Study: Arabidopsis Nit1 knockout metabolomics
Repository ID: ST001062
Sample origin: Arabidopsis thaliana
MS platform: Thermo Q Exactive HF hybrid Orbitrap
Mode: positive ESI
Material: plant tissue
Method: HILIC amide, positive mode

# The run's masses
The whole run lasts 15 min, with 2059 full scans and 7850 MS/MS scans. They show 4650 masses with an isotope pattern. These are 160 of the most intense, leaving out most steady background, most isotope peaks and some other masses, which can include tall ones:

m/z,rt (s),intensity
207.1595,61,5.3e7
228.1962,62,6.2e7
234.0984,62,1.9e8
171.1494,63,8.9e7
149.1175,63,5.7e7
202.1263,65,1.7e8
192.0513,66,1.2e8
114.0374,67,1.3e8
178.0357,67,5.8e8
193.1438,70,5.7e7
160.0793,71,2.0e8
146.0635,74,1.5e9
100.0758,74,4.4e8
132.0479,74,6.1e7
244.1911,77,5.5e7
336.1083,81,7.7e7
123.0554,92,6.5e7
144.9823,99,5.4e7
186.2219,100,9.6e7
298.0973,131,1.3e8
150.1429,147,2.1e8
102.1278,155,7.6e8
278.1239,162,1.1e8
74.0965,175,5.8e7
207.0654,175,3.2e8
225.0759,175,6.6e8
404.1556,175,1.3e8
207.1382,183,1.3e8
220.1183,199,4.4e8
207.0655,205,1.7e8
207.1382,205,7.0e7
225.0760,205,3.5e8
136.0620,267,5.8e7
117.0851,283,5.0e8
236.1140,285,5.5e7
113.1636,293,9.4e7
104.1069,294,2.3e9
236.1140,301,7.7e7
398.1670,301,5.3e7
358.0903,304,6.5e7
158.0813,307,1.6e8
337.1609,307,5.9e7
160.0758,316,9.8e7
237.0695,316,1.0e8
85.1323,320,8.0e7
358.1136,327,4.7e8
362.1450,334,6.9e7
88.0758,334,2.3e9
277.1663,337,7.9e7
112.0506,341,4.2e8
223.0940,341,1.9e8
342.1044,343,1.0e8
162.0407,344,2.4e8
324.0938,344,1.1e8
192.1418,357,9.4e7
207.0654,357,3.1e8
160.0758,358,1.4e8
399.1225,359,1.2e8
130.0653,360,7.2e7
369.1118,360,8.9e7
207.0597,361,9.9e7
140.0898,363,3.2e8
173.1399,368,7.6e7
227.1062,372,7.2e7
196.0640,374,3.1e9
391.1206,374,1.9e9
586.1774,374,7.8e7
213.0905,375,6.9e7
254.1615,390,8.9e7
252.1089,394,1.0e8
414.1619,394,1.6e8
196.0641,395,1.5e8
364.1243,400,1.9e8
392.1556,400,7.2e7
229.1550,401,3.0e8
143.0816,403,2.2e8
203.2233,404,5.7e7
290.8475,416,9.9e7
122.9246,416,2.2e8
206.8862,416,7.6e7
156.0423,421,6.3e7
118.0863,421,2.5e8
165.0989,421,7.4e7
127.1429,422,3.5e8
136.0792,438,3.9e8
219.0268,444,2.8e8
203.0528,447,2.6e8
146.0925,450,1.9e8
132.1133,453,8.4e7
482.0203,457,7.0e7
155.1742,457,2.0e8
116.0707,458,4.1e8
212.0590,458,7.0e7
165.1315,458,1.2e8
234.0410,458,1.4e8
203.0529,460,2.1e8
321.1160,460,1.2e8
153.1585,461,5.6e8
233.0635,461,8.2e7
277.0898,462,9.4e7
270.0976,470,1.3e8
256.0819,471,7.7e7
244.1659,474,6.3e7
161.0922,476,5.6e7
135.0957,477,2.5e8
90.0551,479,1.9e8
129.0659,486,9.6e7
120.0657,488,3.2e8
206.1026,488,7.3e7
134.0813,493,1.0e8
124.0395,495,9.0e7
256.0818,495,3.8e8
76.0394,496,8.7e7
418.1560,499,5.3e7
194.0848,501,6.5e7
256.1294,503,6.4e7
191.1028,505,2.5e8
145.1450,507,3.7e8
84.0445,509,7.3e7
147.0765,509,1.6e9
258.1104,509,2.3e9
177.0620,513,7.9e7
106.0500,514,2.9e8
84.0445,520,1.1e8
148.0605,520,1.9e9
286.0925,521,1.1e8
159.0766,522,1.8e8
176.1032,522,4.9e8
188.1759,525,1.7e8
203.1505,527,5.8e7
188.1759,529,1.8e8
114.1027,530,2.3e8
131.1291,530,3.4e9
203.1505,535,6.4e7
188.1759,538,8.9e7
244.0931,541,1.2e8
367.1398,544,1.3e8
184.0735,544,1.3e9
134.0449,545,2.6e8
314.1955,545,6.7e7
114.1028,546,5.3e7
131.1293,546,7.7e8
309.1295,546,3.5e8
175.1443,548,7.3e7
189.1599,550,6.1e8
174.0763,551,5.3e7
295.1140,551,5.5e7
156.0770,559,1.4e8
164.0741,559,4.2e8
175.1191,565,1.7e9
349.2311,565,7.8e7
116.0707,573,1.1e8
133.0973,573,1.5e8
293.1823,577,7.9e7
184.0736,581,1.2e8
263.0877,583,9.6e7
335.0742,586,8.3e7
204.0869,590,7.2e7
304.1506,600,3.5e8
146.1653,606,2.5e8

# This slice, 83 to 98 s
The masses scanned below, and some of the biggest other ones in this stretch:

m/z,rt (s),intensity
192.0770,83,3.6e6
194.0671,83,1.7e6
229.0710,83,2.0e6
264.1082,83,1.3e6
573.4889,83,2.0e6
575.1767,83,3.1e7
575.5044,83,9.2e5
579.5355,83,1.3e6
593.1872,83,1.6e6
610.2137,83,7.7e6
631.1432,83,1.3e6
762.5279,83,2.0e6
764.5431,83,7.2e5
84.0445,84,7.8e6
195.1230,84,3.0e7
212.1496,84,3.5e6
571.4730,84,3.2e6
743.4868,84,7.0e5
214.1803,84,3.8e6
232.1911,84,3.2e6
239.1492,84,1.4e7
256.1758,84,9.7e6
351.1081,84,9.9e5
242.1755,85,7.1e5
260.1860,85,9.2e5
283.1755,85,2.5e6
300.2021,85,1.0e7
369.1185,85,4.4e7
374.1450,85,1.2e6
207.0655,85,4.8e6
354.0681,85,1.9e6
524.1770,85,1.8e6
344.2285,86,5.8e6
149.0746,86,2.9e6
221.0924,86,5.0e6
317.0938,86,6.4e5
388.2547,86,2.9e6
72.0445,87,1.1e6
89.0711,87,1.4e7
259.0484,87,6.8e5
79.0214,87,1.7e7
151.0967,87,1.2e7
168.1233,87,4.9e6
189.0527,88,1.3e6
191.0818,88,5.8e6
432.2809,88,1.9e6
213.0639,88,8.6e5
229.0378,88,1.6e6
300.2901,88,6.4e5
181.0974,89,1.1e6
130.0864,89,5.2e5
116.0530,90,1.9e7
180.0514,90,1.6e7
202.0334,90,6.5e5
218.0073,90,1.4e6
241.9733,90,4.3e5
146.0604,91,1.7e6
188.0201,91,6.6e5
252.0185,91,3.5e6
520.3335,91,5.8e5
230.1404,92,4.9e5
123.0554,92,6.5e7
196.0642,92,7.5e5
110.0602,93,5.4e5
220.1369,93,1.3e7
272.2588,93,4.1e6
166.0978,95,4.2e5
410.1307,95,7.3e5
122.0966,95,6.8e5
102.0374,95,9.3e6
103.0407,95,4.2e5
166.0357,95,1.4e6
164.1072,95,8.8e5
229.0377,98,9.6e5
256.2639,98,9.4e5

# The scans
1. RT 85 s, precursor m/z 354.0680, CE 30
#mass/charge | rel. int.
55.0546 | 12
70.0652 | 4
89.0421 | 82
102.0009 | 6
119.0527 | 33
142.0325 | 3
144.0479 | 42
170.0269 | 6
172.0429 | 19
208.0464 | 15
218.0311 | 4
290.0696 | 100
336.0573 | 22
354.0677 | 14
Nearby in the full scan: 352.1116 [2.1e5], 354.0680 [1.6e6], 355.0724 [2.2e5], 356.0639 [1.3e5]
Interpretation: Mass differences fit H2O to 336.0573. Fragments with one fitting formula: 55.0546 C4H7+. Candidate ion formulas, none certain: C15H17ClN3O3S+ 0.15; C12H20NO7S2+ 0.11. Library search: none.

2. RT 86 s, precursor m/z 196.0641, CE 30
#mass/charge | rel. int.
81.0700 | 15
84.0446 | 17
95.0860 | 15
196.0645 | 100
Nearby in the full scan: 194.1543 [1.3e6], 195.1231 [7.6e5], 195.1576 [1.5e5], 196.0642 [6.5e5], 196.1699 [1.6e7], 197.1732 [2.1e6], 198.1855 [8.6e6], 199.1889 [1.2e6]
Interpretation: C6H14NO4S+; most likely C6H13NO4S as [M+H]+. No structure assigned. This scan alone may not settle the call. Confidence 0.79. The spectrum may be mixed.
Ranked candidates for C6H13NO4S [M+H]+: MES, O=S(=O)(O)CCN1CCOCC1 (10%); not listed (90%)
Peak formulas, by exact mass: 81.0700 C6H9+; 84.0446 C4H6NO+; 196.0645 C6H14NO4S+ precursor

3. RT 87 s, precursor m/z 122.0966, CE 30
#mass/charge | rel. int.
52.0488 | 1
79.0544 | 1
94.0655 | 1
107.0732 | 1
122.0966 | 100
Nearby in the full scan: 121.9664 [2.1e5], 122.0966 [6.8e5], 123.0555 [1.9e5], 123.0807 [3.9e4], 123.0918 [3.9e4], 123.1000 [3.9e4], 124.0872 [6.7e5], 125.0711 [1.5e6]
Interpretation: C8H12N+; most likely C8H11N as [M+H]+. No structure assigned. Confidence 0.90.
Ranked candidates for C8H11N [M+H]+: 5-Ethyl-2-methylpyridine, CCc1ccc(C)nc1 (34%); 2,4,6-Trimethylpyridine, Cc1cc(C)nc(C)c1 (4%); not listed (62%)
Peak formulas, by exact mass: 79.0544 C6H7+; 94.0655 C6H8N+; 107.0732 C7H9N+•; 122.0966 C8H12N+ precursor

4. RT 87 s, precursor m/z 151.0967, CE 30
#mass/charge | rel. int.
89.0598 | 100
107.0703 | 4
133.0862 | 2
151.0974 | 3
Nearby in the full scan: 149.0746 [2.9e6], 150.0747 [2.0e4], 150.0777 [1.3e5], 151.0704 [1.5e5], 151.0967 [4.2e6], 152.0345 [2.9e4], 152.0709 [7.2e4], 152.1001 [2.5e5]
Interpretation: [M+H]+ of C6H14O4, probably Triethylene glycol, OCCOCCOCCO. Confidence 0.73. Class: Organooxygen compounds.
Ranked candidates for C6H14O4 [M+H]+: Triethylene glycol, OCCOCCOCCO (73%); not listed (27%)
Peak formulas, by exact mass: 89.0598 C4H9O2+; 151.0974 C6H15O4+ precursor

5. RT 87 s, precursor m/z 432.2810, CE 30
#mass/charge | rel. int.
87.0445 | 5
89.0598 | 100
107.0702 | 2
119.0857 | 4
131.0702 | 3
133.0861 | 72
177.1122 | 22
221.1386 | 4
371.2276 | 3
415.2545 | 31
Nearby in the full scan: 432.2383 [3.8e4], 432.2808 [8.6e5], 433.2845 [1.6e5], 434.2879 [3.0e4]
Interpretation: [M+NH4]+ of C18H38O10, probably Nonaethylene glycol, OCCOCCOCCOCCOCCOCCOCCOCCOCCO. Confidence 0.88. Class: Organooxygen compounds.
Ranked candidates for C18H38O10 [M+NH4]+: Nonaethylene glycol, OCCOCCOCCOCCOCCOCCOCCOCCOCCO (88%); not listed (12%)
Peak formulas, by exact mass: 87.0445 C4H7O2+; 89.0598 C4H9O2+; 119.0857 C9H11+; 133.0861 C6H13O3+; 177.1122 C8H17O4+; 415.2545 C18H39O10+

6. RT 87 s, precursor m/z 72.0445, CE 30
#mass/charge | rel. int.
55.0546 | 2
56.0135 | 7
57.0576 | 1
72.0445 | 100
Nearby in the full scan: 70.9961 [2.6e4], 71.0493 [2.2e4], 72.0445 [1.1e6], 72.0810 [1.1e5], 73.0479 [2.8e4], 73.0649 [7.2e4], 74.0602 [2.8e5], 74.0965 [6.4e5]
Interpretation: C3H6NO+; most likely C3H5NO as [M+H]+. No structure assigned. Confidence 0.92.
Ranked candidates for C3H5NO [M+H]+: Ethyl isocyanate, CCN=C=O (29%); not listed (71%)
Peak formulas, by exact mass: 56.0135 C2H2NO+; 72.0445 C3H6NO+ precursor

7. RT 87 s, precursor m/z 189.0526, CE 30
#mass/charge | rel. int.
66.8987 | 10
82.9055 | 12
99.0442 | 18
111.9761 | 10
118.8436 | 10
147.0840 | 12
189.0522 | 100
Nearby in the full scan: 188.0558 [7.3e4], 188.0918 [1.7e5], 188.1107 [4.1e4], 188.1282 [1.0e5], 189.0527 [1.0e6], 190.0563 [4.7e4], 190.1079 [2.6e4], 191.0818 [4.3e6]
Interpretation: Elutes with scan 4, and together they fit one molecule, C6H14O4, as [M+H]+ there and [M+K]+ here. That would make the ion C6H14KO4+.

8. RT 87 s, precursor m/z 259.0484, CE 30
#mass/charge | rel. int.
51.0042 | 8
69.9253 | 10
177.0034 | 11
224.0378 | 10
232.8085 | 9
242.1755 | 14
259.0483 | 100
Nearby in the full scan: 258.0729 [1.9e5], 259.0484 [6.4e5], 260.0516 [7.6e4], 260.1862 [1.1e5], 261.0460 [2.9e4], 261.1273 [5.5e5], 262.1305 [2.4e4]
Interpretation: The ion is C11H12KN2O3+. Another ion of the same compound would help confirm this.

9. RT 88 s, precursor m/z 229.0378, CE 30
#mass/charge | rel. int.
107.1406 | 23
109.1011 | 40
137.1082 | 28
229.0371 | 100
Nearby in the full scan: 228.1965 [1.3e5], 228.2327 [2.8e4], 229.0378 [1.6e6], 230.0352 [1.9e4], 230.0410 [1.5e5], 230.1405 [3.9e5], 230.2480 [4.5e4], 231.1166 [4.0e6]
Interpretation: The ion is C10H10KN2O2+. Another ion of the same compound would help confirm this.

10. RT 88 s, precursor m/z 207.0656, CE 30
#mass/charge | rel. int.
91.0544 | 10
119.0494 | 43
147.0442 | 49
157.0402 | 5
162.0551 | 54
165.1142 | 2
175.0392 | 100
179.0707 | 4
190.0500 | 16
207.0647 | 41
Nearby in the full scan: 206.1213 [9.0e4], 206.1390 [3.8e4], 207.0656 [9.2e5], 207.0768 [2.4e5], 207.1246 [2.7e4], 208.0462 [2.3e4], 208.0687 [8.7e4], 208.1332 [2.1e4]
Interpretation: [M+H-H2O]+ of C11H12O5, probably Sinapic acid, COc1cc(C=CC(=O)O)cc(OC)c1O. Confidence 0.71.
Ranked candidates for C11H12O5 [M+H-H2O]+: Sinapic acid, COc1cc(C=CC(=O)O)cc(OC)c1O (71%); not listed (29%)
Peak formulas, by exact mass: 91.0544 C7H7+ benzyl/tropylium; 119.0494 C8H7O+; 147.0442 C9H7O2+ coumaroyl acylium; 175.0392 C10H7O3+; 179.0707 C10H11O3+; 207.0647 C11H11O4+ precursor

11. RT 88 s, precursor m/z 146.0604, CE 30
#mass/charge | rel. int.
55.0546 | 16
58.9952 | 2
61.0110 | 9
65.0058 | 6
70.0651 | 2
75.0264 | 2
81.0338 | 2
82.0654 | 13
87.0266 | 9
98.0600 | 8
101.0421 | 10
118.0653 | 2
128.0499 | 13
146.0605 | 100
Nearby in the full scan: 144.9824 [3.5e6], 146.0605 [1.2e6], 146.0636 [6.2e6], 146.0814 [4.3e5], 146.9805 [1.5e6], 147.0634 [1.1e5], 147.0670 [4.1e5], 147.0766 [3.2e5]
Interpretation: Best ion formula, uncertain: C9H8NO+. The spectrum may be mixed.

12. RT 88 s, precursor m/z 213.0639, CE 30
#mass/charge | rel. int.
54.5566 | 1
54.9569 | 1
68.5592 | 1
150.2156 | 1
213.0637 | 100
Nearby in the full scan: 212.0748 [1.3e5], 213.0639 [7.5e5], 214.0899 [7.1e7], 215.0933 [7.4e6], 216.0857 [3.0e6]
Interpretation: Appears at about the same time as scan 9, and the two masses fit one molecule, C10H10N2O2, as [M+K]+ there and [M+Na]+ here. So this ion is probably C10H10N2NaO2+.

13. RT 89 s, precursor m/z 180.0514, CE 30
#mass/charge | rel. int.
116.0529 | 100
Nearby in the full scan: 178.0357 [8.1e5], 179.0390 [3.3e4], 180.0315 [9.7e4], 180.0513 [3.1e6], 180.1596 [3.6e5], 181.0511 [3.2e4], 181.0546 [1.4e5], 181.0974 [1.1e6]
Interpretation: C6H14NOS2+; most likely C6H13NOS2 as [M+H]+. No structure assigned. Confidence 0.99.
Peak formulas, by exact mass: 116.0529 C5H10NS+

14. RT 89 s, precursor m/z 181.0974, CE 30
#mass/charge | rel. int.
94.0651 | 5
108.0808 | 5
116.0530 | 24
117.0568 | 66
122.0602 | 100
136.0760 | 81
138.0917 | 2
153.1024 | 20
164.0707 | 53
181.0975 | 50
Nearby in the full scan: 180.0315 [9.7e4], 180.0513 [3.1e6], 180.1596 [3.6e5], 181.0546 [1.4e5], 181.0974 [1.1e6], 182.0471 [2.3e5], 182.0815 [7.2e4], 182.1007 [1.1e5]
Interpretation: The ion is C9H13N2O2+. Confidence 0.99.
Peak formulas, by exact mass: 94.0651 C6H8N+; 108.0808 C7H10N+; 117.0568 C8H7N+•; 122.0602 C7H8NO+; 136.0760 C8H10NO+; 153.1024 C8H13N2O+; 164.0707 C9H10NO2+; 181.0975 C9H13N2O2+ precursor

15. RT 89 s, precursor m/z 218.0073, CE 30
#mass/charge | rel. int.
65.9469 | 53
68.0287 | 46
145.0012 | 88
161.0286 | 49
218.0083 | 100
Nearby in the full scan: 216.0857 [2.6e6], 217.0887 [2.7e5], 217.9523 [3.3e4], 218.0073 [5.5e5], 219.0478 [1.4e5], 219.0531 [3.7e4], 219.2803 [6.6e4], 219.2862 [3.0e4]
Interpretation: Comes out with scan 13, and the two masses fit one molecule, C6H13NOS2, as [M+H]+ there and [M+K]+ here. So this ion is probably C6H13KNOS2+.

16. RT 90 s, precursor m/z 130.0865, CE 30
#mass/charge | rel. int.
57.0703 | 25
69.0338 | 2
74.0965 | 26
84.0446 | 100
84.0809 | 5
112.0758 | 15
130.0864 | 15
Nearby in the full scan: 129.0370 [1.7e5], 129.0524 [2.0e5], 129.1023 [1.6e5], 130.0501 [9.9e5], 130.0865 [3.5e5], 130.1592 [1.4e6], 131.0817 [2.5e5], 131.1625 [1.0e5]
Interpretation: C6H12NO2+; most likely C6H11NO2 as [M+H]+. No structure assigned. Confidence 0.86. The spectrum may be mixed.
Peak formulas, by exact mass: 57.0703 C4H9+; 74.0965 C4H12N+; 84.0446 C4H6NO+; 84.0809 C5H10N+; 112.0758 C6H10NO+; 130.0864 C6H12NO2+ precursor

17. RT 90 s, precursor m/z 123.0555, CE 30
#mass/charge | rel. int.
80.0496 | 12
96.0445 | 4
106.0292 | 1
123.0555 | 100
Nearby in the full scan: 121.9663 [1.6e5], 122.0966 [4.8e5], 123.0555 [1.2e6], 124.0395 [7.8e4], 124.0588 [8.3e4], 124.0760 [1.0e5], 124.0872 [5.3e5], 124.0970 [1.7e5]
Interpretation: Likely Nicotinamide, NC(=O)c1cccnc1 or a close isomer (C6H6N2O, [M+H]+). Confidence 0.71. Class: Pyridines and derivatives.
Ranked candidates for C6H6N2O [M+H]+: Nicotinamide, NC(=O)c1cccnc1 (44%); not listed (56%)
Peak formulas, by exact mass: 80.0496 C5H6N+; 96.0445 C5H6NO+; 106.0292 C6H4NO+; 123.0555 C6H7N2O+ precursor

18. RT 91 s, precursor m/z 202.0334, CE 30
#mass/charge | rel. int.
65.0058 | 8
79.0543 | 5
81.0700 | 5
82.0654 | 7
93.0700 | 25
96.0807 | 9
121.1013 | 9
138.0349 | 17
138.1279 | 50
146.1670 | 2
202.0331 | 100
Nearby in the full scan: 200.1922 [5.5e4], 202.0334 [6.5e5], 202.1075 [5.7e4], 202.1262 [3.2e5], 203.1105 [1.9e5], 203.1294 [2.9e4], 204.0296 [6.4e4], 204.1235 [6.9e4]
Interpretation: Elutes with scan 13, and together they fit one molecule, C6H13NOS2, as [M+H]+ there and [M+Na]+ here. That would make the ion C6H13NNaOS2+.

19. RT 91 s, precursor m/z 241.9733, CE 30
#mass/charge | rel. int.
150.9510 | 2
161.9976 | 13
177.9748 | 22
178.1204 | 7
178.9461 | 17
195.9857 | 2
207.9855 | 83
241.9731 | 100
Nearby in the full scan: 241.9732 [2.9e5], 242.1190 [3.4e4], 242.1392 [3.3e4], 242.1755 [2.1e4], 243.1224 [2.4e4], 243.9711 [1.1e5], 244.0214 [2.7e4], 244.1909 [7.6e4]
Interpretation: Reads as inorganic or metal-containing ion. Confidence 0.80.

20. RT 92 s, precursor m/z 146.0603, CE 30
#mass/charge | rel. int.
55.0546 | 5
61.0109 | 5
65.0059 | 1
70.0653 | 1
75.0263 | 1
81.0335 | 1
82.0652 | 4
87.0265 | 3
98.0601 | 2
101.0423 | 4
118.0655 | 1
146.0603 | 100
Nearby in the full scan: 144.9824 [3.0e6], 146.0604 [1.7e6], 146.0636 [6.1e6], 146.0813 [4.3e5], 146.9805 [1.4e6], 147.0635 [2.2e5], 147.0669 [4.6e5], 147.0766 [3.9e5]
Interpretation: Best ion formula, uncertain: C9H8NO+. The spectrum may be mixed.

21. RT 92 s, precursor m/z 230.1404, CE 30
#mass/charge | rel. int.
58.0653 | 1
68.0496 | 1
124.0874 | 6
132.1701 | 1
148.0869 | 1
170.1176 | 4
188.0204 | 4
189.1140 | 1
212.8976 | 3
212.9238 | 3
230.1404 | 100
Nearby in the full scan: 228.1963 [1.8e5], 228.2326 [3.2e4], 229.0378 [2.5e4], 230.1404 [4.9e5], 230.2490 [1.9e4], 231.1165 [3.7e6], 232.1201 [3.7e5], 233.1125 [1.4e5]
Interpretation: Best ion formula, uncertain: C12H16N5+. The call may need more than this one scan.

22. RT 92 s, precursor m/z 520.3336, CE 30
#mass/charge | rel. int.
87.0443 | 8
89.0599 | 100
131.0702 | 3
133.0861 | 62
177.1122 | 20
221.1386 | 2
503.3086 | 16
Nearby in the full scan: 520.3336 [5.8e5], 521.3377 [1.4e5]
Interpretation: Level 2: undecaethylene glycol | C22H46O12 | [M+NH4]+ | OCCOCCOCCOCCOCCOCCOCCOCCOCCOCCOCCO No standard was run, so an isomer is possible. Class: Organooxygen compounds.
Peak formulas, by exact mass: 87.0443 C4H7O2+; 89.0599 C4H9O2+; 131.0702 C6H11O3+; 133.0861 C6H13O3+; 177.1122 C8H17O4+; 221.1386 C10H21O5+

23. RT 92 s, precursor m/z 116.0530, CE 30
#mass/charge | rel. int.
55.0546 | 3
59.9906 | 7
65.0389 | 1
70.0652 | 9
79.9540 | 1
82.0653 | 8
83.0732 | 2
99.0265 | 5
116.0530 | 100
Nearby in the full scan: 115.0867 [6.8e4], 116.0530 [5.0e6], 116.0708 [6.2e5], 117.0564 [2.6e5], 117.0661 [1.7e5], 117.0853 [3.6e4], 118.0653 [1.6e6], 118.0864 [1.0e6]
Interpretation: Appears at about the same time as scan 13, which has this ion among its fragments, so it may be a piece formed before the scan. From this scan alone: The ion is C5H10NS+. Confidence 1.00.
Peak formulas, by exact mass: 55.0546 C4H7+; 59.9906 CH2NS+; 65.0389 C5H5+; 70.0652 C4H8N+; 82.0653 C5H8N+; 99.0265 C5H7S+; 116.0530 C5H10NS+ precursor

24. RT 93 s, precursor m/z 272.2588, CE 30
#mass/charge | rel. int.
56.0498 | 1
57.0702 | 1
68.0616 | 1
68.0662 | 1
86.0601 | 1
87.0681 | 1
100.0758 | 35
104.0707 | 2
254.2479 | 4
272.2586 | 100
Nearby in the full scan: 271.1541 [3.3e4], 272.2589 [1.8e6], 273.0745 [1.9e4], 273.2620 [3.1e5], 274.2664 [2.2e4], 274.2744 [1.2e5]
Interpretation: C16H34NO2+; most likely C16H33NO2 as [M+H]+. No structure assigned. Confidence 0.96.
Ranked candidates for C16H33NO2 [M+H]+: 4-dodecyl-4-oxidomorpholin-4-ium, CCCCCCCCCCCC[N+]1([O-])CCOCC1 (23%); not listed (77%)
Peak formulas, by exact mass: 100.0758 C5H10NO+; 104.0707 C4H10NO2+; 254.2479 C16H32NO+; 272.2586 C16H34NO2+ precursor

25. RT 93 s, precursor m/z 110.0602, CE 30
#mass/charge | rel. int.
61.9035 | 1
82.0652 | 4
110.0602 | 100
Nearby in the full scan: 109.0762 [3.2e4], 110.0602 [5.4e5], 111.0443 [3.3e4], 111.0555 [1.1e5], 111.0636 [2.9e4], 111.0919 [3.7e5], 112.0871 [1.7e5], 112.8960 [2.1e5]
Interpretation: C6H8NO+; most likely C6H7NO as [M+H]+. No structure assigned. This scan alone may not settle the call. Confidence 0.80.
Ranked candidates for C6H7NO [M+H]+: Cn1cccc1C=O (38%); 3-Hydroxy-2-methylpyridine, Cc1ncccc1O (6%); 6-Methyl-3-hydroxypyridine, Cc1ccc(O)cn1 (4%); not listed (52%)
Peak formulas, by exact mass: 82.0652 C5H8N+; 110.0602 C6H8NO+ precursor

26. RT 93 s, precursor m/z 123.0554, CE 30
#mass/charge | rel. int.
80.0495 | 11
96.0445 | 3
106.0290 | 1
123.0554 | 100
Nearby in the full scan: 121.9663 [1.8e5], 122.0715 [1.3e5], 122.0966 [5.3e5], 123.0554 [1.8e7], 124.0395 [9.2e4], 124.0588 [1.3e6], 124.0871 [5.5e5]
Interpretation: Likely Nicotinamide, NC(=O)c1cccnc1 or a close isomer (C6H6N2O, [M+H]+). Confidence 0.71. Class: Pyridines and derivatives.
Ranked candidates for C6H6N2O [M+H]+: Nicotinamide, NC(=O)c1cccnc1 (44%); not listed (56%)
Peak formulas, by exact mass: 80.0495 C5H6N+; 96.0445 C5H6NO+; 106.0290 C6H4NO+; 123.0554 C6H7N2O+ precursor

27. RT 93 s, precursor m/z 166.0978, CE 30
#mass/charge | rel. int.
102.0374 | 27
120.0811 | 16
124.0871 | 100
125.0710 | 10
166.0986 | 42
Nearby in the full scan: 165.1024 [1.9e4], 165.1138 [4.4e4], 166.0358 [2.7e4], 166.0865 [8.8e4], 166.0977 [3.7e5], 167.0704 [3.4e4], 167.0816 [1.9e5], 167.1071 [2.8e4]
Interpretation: C8H12N3O+; most likely C8H11N3O as [M+H]+. No structure assigned. Confidence 0.84.
Peak formulas, by exact mass: 124.0871 C6H10N3+; 125.0710 C6H9N2O+; 166.0986 C8H12N3O+ precursor

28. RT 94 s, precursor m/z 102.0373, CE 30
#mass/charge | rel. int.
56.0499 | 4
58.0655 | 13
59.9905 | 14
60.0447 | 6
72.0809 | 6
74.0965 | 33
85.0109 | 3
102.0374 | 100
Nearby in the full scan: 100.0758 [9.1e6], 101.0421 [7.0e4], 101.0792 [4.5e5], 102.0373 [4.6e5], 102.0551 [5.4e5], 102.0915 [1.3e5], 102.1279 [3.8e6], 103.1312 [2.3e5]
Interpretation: C4H8NS+; most likely C4H7NS as [M+H]+. No structure assigned. The spectrum may be mixed.

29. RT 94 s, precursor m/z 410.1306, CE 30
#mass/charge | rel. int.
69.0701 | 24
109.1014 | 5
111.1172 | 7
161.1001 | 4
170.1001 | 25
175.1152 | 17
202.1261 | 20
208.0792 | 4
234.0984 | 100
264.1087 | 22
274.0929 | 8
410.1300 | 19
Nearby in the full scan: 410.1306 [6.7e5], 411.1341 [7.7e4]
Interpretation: Mass differences fit C6H8O6 to 234.0984. Fragments with one fitting formula: 111.1172 C8H15+, 109.1014 C8H13+, 69.0701 C5H9+. No confident formula. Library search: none.

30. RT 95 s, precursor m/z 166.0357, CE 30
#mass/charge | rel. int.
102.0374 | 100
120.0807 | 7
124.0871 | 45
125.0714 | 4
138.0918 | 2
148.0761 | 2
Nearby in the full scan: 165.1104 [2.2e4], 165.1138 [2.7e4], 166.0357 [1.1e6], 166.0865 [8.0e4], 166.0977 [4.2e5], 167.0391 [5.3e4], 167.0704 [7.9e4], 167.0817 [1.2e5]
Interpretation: Best ion formula, uncertain: C5H12NOS2+. Confidence 0.57.
Ranked candidates for C5H11NOS2 [M+H]+: 4-methylsulfinylbutanethioamide, CS(=O)CCCC(N)=S (19%); N-[3-[(R)-methylsulfinyl]propyl]methanethioamide, CS(=O)CCCNC=S (4%); CCCNC(=S)[S+](C)[O-] (in silico) (3%); not listed (74%)
Peak formulas, by exact mass: 102.0374 C4H8NS+

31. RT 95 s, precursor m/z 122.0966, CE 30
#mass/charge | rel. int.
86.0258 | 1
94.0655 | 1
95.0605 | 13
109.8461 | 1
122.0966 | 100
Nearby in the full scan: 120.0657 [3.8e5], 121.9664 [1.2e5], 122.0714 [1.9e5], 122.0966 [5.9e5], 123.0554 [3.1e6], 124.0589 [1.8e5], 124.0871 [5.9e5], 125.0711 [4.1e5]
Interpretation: Best ion formula, uncertain: C8H12N+.

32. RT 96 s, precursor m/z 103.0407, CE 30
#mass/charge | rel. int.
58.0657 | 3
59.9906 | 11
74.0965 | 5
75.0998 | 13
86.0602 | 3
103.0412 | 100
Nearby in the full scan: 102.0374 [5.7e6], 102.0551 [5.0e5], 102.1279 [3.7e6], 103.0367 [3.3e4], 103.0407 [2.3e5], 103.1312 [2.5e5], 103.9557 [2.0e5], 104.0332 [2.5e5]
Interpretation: The ion is C4H8NS+. The selected precursor is its M+1 isotope peak. The spectrum may be mixed.

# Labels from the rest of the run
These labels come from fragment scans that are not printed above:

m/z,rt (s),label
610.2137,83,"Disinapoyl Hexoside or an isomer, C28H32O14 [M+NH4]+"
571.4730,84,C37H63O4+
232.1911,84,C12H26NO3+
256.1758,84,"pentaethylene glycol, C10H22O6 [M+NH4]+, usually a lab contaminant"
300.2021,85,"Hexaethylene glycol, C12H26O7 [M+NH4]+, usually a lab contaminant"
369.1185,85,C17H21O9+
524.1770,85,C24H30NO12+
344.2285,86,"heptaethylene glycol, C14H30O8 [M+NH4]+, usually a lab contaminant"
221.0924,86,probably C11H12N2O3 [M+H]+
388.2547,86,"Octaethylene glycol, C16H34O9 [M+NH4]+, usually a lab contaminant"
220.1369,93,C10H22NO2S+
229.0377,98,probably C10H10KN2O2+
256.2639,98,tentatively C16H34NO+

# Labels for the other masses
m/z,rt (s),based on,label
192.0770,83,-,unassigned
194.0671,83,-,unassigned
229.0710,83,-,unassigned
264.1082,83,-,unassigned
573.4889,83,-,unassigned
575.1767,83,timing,probably [M+H-H2O]+ of the molecule that gives 610.2137 (Disinapoyl Hexoside or an isomer)
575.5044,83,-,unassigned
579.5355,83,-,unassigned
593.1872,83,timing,probably [M+H]+ of the molecule that gives 610.2137 (Disinapoyl Hexoside or an isomer)
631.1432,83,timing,probably [M+K]+ of the molecule that gives 610.2137 (Disinapoyl Hexoside or an isomer)
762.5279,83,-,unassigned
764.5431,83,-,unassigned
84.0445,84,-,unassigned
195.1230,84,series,"likely a PEG-type polymer or detergent, in a series with steps of C2H4O"
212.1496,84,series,"likely a PEG-type polymer or detergent, in a series with steps of C2H4O"
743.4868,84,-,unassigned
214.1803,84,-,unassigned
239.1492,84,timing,"probably [M+H]+ of the molecule that gives 256.1758 (pentaethylene glycol), usually a lab contaminant"
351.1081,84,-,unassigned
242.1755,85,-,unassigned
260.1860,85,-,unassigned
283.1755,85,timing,"probably [M+H]+ of the molecule that gives 300.2021 (Hexaethylene glycol), usually a lab contaminant"
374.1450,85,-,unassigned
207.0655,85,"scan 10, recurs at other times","likely Sinapic acid, C11H12O5 [M+H-H2O]+ (perhaps background, or a peak's tail)"
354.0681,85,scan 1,unassigned
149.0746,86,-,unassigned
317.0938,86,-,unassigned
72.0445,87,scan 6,probably C3H5NO [M+H]+
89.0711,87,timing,probably [M+NH4]+ of the molecule that gives 72.0445 (C3H5NO)
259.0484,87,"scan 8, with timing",probably [M+K]+ of the molecule that gives 221.0924 (C11H12N2O3)
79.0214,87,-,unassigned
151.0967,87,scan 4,"likely Triethylene glycol, C6H14O4 [M+H]+, usually a lab contaminant"
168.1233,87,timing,"probably [M+NH4]+ of the molecule that gives 151.0967 (likely Triethylene glycol), usually a lab contaminant"
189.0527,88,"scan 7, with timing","probably [M+K]+ of the molecule that gives 151.0967 (likely Triethylene glycol), usually a lab contaminant"
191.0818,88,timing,probably [M+H]+ of the molecule that gives 229.0378 (C10H10N2O2)
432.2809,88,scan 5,"likely Nonaethylene glycol, C18H38O10 [M+NH4]+, usually a lab contaminant"
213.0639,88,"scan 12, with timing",probably [M+Na]+ of the molecule that gives 229.0378 (C10H10N2O2)
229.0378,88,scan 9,"probably C10H10KN2O2+, which with 191.0818 and 213.0639 fits [M+K]+ of C10H10N2O2"
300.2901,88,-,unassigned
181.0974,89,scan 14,C9H13N2O2+
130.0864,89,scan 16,probably C6H11NO2 [M+H]+ (the spectrum may be mixed)
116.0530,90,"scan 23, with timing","C5H10NS+, probably an in-source fragment of the molecule that gives 180.0514 (C6H13NOS2)"
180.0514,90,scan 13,probably C6H13NOS2 [M+H]+
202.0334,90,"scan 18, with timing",probably [M+Na]+ of the molecule that gives 180.0514 (C6H13NOS2)
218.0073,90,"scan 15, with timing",probably [M+K]+ of the molecule that gives 180.0514 (C6H13NOS2)
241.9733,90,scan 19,probably an inorganic or metal-containing ion
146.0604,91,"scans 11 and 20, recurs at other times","tentatively C9H8NO+ (the spectrum may be mixed) (perhaps background, or a peak's tail)"
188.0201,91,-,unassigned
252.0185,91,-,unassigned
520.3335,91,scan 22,"putatively undecaethylene glycol, C22H46O12 [M+NH4]+, usually a lab contaminant"
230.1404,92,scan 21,tentatively C12H16N5+
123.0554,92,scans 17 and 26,"likely Nicotinamide or an isomer, C6H6N2O [M+H]+"
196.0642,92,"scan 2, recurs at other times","probably C6H13NO4S [M+H]+ (the spectrum may be mixed) (perhaps background, or a peak's tail)"
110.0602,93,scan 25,probably C6H7NO [M+H]+
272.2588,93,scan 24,probably C16H33NO2 [M+H]+
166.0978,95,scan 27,probably C8H11N3O [M+H]+
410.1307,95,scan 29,unassigned
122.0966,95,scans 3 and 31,probably C8H11N [M+H]+
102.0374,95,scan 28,probably C4H7NS [M+H]+ (the spectrum may be mixed)
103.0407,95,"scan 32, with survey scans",probably an isotope peak of 102.0374
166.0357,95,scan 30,tentatively C5H12NOS2+
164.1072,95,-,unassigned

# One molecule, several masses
- At 83 s, 4 masses probably come from one molecule, Disinapoyl Hexoside or an isomer (C28H32O14): 610.2137 [M+NH4]+, 593.1872 [M+H]+, 631.1432 [M+K]+ and 575.1767 [M+H-H2O]+.
- At 84 s, 2 masses probably come from one molecule, pentaethylene glycol (C10H22O6), usually a lab contaminant: 256.1758 [M+NH4]+ and 239.1492 [M+H]+.
- At 85 s, 2 masses probably come from one molecule, Hexaethylene glycol (C12H26O7), usually a lab contaminant: 300.2021 [M+NH4]+ and 283.1755 [M+H]+.
- At 86 s, 2 masses probably come from one molecule, C11H12N2O3: 221.0924 [M+H]+ and 259.0484 [M+K]+.
- At 87 s, 2 masses probably come from one molecule, C3H5NO: 72.0445 [M+H]+ and 89.0711 [M+NH4]+.
- At 87 s, 3 masses probably come from one molecule, likely Triethylene glycol (C6H14O4), usually a lab contaminant: 151.0967 [M+H]+, 168.1233 [M+NH4]+ and 189.0527 [M+K]+.
- At 88 s, 3 masses probably come from one molecule, C10H10N2O2: 229.0378 [M+K]+, 191.0818 [M+H]+ and 213.0639 [M+Na]+.
- At 90 s, 4 masses probably come from one molecule, C6H13NOS2: 180.0514 [M+H]+, 202.0334 [M+Na]+, 218.0073 [M+K]+ and 116.0530 fragment.